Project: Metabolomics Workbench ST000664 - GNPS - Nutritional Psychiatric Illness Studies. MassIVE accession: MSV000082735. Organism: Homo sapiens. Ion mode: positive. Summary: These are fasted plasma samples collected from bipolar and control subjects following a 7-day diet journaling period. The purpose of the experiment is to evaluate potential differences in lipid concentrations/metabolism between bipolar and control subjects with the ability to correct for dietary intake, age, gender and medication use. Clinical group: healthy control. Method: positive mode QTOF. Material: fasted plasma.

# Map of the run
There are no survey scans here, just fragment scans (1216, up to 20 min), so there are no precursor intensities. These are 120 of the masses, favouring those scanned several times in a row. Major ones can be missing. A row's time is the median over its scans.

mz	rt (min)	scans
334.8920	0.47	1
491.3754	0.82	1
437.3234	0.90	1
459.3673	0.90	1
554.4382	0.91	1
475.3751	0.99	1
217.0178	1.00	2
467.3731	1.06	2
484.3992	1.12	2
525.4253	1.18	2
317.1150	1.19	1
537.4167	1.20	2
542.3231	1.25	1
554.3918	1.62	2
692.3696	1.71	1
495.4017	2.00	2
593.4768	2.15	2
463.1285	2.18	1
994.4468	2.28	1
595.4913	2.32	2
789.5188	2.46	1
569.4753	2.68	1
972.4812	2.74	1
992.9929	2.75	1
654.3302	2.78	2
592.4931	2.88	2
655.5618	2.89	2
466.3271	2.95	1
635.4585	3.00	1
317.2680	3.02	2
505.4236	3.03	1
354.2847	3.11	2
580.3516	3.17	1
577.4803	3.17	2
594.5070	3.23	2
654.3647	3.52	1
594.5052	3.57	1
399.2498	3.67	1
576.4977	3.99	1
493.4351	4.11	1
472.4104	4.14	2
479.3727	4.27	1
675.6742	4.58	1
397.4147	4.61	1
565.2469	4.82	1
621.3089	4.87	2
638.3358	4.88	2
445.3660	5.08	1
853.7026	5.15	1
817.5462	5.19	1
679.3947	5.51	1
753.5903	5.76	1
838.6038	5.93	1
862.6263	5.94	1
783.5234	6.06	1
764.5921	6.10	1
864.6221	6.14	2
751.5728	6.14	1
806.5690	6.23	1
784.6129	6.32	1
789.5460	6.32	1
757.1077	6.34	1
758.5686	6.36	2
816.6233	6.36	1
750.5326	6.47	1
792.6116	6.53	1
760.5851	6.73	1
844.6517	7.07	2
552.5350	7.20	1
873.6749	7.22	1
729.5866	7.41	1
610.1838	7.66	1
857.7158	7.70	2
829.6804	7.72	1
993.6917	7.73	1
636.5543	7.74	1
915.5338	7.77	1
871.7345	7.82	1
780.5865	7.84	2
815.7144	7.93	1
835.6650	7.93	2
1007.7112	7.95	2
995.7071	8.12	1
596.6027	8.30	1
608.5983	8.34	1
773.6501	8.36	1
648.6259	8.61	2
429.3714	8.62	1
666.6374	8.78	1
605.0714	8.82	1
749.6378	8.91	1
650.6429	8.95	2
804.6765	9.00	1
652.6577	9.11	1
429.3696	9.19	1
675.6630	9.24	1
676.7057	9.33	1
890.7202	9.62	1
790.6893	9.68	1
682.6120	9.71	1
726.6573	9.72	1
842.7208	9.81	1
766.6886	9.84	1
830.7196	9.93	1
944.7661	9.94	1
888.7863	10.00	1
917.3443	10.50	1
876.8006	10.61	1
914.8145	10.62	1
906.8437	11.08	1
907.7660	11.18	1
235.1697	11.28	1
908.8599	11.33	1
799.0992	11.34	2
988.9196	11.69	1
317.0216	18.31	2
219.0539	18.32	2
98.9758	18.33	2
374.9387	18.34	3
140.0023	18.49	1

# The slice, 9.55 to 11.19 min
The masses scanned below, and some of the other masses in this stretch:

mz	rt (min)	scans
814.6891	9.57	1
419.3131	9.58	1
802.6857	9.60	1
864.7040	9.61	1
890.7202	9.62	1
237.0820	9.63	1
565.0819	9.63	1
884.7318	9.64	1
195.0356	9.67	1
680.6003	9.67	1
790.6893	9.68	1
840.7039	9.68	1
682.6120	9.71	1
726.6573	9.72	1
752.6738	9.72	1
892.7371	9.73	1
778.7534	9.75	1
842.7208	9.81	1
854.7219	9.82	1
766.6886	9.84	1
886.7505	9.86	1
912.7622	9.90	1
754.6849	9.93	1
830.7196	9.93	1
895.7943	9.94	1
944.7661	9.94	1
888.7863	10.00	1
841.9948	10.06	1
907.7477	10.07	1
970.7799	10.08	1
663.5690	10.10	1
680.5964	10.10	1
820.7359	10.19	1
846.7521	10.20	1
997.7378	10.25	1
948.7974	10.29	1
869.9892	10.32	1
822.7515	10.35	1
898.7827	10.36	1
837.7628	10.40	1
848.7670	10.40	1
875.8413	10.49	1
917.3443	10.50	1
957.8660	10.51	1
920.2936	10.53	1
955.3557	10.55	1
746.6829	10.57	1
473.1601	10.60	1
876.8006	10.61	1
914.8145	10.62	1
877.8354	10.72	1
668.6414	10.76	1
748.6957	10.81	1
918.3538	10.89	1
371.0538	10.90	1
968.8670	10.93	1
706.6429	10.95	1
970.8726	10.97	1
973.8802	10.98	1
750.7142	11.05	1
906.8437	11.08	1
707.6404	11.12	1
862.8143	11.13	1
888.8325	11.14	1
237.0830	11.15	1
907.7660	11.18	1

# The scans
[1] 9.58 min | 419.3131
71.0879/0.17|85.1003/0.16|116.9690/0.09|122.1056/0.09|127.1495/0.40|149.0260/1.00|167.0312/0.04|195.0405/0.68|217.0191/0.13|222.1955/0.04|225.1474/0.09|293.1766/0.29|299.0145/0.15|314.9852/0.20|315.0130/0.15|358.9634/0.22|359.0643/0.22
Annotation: The ion is C26H43O4+. This scan alone may not settle the call.

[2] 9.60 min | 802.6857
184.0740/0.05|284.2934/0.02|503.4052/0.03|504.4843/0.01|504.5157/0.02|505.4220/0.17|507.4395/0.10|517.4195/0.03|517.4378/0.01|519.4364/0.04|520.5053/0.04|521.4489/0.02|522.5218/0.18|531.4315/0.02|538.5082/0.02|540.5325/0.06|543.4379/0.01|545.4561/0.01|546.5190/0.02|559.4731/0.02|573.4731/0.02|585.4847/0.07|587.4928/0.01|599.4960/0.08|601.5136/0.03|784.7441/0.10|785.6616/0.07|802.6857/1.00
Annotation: The ion is best explained as C50H92NO6+.
Annotated peaks: 802.6857: C50H92NO6+ precursor | 785.6616: C50H89O6+ | 599.4960: C38H65NO4+• | 585.4847: C38H65O4+ | 559.4731: C36H63O4+ | 545.4561: C35H61O4+ | 543.4379: C35H59O4+ | 540.5325: C34H70NO3+ | 538.5082: C38H66O+• | 531.4315: C33H57NO4+• | 522.5218: C34H68NO2+ | 507.4395: C32H59O4+ | 504.5157: C34H66NO+ | 284.2934: C18H38NO+

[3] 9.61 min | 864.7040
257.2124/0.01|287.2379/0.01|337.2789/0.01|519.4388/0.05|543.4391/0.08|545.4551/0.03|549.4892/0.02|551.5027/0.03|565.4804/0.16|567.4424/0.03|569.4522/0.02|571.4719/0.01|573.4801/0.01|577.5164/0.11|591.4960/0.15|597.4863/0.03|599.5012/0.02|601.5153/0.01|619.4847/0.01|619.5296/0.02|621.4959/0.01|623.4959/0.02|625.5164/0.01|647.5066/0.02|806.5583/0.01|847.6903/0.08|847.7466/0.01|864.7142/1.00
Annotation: Tentative composition C55H94NO6+.
Annotated peaks: 864.7142: C55H94NO6+ precursor | 647.5066: C43H67O4+ | 625.5164: C41H69O4+ | 623.4959: C40H65NO4+• | 619.5296: C39H71O5+ | 599.5012: C39H67O4+ | 597.4863: C39H65O4+ | 591.4960: C37H67O5+ | 577.5164: C37H69O4+ | 571.4719: C37H63O4+ | 567.4424: C37H59O4+ | 565.4804: C35H65O5+ | 551.5027: C35H67O4+ | 549.4892: C35H65O4+ | 545.4551: C35H61O4+ | 543.4391: C35H59O4+ | 519.4388: C33H59O4+ | 287.2379: C20H31O+ | 257.2124: C15H29O3+

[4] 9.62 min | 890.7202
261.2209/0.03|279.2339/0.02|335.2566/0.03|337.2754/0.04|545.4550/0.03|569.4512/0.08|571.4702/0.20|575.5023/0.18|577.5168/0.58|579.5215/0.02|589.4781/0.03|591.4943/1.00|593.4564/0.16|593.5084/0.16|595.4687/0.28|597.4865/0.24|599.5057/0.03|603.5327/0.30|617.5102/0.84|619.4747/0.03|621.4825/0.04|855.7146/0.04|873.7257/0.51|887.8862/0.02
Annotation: The ion is C57H96NO6+. Confidence 0.99.
Annotated peaks: 873.7257: C57H95NO5+• | 603.5327: C39H71O4+ | 597.4865: C39H65O4+ | 595.4687: C39H63O4+ | 593.4564: C39H61O4+ | 577.5168: C37H69O4+ | 575.5023: C37H67O4+ | 571.4702: C37H63O4+ | 337.2754: C21H37O3+

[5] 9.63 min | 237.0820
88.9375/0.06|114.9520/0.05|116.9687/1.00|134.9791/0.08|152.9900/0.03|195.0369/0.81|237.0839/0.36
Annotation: Likely inorganic or metal-containing ion. Confidence 0.93.

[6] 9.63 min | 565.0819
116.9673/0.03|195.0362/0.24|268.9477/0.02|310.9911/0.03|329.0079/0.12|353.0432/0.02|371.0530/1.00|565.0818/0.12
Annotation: Ranked ion formulas (unconfirmed): C27H22N2O8PS+ 0.13.

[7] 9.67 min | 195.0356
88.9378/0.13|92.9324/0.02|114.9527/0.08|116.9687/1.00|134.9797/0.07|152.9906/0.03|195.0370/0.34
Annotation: Likely inorganic or metal-containing ion. Confidence 0.80.

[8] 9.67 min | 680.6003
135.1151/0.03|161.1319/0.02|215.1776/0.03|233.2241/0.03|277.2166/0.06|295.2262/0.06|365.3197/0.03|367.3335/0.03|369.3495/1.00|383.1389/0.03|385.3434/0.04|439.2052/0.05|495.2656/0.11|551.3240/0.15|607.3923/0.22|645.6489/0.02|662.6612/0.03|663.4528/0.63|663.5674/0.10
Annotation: Tentative composition C45H78NO3+. This scan alone may not settle the call.

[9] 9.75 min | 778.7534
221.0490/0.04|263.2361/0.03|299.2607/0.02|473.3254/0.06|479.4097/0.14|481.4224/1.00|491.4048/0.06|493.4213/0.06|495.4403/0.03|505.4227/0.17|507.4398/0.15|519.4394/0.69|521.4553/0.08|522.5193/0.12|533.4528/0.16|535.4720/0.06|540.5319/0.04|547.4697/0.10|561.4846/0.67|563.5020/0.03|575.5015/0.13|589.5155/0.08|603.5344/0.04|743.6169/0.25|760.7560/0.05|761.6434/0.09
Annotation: Tentative composition C50H98NO4+. What was isolated is the M+2 isotope of that ion.

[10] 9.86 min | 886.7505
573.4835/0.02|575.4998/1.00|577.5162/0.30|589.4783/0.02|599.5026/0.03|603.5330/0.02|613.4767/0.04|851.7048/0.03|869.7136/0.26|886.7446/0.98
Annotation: The ion is C55H100NO7+.

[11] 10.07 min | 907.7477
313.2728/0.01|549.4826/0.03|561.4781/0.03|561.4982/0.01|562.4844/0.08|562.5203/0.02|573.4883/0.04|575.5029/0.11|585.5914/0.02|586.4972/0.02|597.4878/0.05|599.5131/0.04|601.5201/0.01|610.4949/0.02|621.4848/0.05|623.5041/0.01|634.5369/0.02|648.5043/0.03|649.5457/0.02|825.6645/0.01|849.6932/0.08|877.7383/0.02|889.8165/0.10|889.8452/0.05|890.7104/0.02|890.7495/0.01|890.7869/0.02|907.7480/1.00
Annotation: Tentative composition C58H100NO6+. What was isolated is the M+1 isotope of that ion. Confidence 0.72.

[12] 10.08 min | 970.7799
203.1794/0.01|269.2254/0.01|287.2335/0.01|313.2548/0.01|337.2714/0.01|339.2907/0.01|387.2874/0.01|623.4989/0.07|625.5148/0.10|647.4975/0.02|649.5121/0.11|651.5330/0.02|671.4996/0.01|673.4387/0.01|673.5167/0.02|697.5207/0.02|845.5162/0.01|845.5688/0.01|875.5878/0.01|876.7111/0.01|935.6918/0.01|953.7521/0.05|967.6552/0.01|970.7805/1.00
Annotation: The ion is C63H104NO6+.

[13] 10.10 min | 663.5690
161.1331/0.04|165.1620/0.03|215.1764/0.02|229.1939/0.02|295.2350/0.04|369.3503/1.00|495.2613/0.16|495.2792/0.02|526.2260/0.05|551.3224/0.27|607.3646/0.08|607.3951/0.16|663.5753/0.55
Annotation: C45H75O3+; most likely C45H74O3 as [M+H]+. No structure assigned. Confidence 0.74.
Annotated peaks: 663.5753: C45H75O3+ precursor | 369.3503: C27H45+

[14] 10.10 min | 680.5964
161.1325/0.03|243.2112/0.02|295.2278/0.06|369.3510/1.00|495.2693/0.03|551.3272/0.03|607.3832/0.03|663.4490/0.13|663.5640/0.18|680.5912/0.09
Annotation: Elutes with scan 13, and the two masses fit one molecule, C45H74O3, as [M+H]+ there and [M+NH4]+ here. The ion is then C45H78NO3+.
Annotated peaks: 680.5912: C45H78NO3+ precursor | 369.3510: C27H45+ | 295.2278: C18H31O3+
Candidates for C45H74O3 [M+NH4]+, with the chance of each: CCCCCc1oc(CCCCCCC(=O)OC2CCC3(C)C(=CCC4C3CCC3(C)C(C(C)CCCC(C)C)CCC43)C2)c(C)c1C 14% | CCCc1oc(CCCCCCCCC(=O)OC2CCC3(C)C(=CCC4C3CCC3(C)C(C(C)CCCC(C)C)CCC43)C2)c(C)c1C 10% | not listed 76%

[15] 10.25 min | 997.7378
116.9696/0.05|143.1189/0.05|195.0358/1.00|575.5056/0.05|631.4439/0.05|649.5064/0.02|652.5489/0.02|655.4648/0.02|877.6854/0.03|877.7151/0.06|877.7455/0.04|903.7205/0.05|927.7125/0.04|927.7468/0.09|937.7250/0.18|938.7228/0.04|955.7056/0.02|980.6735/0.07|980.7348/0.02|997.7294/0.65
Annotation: Precursor loses C2H4O2 to 937.7250. Small ions: 143.1189 C7H15N2O+.

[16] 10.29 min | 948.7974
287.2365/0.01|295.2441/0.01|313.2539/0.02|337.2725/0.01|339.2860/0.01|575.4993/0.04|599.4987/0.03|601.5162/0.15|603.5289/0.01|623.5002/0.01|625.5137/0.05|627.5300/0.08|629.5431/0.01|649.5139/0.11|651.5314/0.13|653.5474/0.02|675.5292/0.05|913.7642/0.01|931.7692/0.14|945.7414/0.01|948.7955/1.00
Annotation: The ion is C61H106NO6+.

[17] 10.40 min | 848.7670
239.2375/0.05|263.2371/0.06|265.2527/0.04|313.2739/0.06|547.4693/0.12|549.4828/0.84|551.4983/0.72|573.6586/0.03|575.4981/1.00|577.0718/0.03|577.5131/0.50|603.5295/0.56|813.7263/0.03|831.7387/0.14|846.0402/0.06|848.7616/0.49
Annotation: Tentative composition C53H102NO6+. Another ion of the same compound would help confirm this.

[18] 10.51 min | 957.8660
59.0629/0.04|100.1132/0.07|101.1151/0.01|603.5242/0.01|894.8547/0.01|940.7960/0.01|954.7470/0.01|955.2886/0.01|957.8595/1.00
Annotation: Tentative composition C61H114NO6+. What was isolated is the M+1 isotope of that ion. Confidence 0.72.

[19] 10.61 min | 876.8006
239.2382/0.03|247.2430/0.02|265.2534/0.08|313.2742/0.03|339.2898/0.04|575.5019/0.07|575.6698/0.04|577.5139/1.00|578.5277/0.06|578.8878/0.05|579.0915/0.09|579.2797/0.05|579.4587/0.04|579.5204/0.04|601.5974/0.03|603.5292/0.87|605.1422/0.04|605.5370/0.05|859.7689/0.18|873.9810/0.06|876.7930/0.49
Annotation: The ion is C55H106NO6+. This scan alone may not settle the call.

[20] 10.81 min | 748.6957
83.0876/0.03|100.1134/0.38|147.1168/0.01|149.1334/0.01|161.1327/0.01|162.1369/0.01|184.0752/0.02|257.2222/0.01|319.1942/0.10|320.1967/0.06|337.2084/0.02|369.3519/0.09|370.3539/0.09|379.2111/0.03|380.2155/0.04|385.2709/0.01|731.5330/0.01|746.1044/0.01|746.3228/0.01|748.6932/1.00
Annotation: Tentative composition C51H90NO2+. Confidence 0.43.
Annotated peaks: 748.6932: C51H90NO2+ precursor | 369.3519: C27H45+ | 184.0752: C12H10NO+

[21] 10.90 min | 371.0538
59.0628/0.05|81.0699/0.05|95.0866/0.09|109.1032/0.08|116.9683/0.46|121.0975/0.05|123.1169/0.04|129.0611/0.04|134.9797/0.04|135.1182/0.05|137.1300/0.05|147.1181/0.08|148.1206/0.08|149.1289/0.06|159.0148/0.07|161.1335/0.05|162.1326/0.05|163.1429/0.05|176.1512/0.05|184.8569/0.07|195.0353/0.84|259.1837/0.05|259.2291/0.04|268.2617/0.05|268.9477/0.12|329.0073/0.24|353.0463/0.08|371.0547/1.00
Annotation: Likely metal adduct ion. This scan alone may not settle the call. Confidence 0.76.

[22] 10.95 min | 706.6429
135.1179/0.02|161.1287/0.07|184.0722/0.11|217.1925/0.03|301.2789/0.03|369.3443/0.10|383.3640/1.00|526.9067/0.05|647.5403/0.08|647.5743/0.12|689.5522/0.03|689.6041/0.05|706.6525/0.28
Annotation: Ranked ion formulas (unconfirmed): C43H84N3O4+ 0.39. Precursor loses C3H9N to 647.5743.

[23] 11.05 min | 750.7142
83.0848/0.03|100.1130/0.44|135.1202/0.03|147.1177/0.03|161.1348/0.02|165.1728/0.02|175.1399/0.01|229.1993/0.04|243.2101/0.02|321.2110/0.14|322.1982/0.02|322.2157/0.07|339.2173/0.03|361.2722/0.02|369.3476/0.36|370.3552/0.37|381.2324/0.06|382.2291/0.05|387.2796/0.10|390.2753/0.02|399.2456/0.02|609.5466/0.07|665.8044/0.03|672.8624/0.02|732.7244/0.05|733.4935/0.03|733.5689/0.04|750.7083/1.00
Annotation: Small ions: 147.1177 C11H15+, 100.1130 C6H14N+, 83.0848 C6H11+.

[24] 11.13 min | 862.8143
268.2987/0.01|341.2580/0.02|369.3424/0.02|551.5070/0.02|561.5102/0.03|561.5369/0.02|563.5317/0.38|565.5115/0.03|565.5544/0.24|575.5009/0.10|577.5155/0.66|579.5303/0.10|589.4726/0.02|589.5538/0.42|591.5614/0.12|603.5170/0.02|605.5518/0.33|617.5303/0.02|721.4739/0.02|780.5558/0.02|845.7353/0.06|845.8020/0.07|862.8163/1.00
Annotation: Tentative composition C55H108NO5+. This scan alone may not settle the call. Confidence 0.83.
Annotated peaks: 862.8163: C55H108NO5+ precursor | 845.8020: C55H105O5+ | 605.5518: C39H73O4+ | 589.5538: C39H73O3+ | 565.5544: C37H73O3+

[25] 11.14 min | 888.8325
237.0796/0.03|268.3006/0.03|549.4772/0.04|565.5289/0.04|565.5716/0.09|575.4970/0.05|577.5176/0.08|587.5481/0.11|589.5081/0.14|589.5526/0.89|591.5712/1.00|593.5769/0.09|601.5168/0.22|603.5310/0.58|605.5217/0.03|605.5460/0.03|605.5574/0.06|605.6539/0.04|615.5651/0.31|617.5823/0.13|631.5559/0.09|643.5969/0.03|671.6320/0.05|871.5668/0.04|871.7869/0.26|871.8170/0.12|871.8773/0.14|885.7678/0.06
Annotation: C57H110NO5+; most likely C57H106O5 as [M+NH4]+. No structure assigned. This scan alone may not settle the call. Confidence 0.78.
Annotated peaks: 871.8170: C57H107O5+ | 671.6320: C45H83O3+ | 591.5712: C39H75O3+ | 589.5526: C39H73O3+ | 589.5081: C37H67NO4+• | 577.5176: C37H69O4+

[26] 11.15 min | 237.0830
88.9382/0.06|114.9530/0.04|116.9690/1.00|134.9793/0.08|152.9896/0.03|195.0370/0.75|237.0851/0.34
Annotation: Likely inorganic or metal-containing ion. Confidence 0.93.

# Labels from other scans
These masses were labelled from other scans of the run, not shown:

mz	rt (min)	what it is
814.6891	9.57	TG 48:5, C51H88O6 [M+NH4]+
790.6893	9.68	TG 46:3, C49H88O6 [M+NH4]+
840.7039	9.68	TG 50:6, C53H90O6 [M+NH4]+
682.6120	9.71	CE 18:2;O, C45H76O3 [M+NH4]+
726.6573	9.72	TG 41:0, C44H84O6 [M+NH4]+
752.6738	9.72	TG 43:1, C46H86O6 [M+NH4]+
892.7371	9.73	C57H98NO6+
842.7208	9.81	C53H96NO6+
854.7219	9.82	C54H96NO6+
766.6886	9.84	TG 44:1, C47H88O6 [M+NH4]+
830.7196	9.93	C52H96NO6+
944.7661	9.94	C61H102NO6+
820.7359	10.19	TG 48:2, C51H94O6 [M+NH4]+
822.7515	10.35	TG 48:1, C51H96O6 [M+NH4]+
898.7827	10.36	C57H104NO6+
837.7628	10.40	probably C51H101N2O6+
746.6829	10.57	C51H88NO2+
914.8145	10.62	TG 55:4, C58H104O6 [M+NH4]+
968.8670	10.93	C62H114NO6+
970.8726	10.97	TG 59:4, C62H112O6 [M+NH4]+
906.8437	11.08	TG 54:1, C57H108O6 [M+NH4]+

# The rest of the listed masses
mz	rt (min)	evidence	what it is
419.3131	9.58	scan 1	probably C26H43O4+
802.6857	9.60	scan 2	C50H92NO6+
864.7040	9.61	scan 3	tentatively C55H94NO6+
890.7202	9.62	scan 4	C57H96NO6+
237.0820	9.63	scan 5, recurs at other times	probably an inorganic or metal-containing ion (perhaps background, or a peak's tail)
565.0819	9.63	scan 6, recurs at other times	unknown (perhaps background, or a peak's tail)
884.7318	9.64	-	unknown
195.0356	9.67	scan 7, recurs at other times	probably an inorganic or metal-containing ion (perhaps background, or a peak's tail)
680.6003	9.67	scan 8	tentatively C45H78NO3+
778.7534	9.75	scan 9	perhaps an isotope peak of C50H98NO4+
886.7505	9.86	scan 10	probably C55H100NO7+
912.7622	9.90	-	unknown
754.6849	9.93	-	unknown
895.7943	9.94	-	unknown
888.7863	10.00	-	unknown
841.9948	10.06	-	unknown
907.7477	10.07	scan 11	perhaps an isotope peak of C58H100NO6+
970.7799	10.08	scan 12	probably C63H104NO6+
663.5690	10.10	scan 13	probably C45H74O3 [M+H]+
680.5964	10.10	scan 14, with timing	probably [M+NH4]+ of the molecule that gives 663.5690 (C45H74O3)
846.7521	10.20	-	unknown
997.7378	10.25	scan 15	unknown
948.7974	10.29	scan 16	probably C61H106NO6+
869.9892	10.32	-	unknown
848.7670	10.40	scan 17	tentatively C53H102NO6+
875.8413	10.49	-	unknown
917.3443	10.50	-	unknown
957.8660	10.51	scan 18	perhaps an isotope peak of C61H114NO6+
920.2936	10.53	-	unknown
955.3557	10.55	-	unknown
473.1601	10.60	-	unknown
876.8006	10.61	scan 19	probably C55H106NO6+
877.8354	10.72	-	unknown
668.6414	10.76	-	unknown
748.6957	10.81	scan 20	tentatively C51H90NO2+
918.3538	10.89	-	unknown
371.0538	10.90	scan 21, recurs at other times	probably a metal adduct ion (perhaps background, or a peak's tail)
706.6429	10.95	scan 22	unknown
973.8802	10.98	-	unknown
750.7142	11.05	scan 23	unknown
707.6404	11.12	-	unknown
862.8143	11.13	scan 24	tentatively C55H108NO5+
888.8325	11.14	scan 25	probably C57H106O5 [M+NH4]+
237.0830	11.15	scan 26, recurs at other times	probably an inorganic or metal-containing ion (perhaps background, or a peak's tail)
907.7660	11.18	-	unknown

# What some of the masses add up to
- At 10.10 min, 2 masses probably come from one molecule, C45H74O3: 663.5690 [M+H]+ and 680.5964 [M+NH4]+.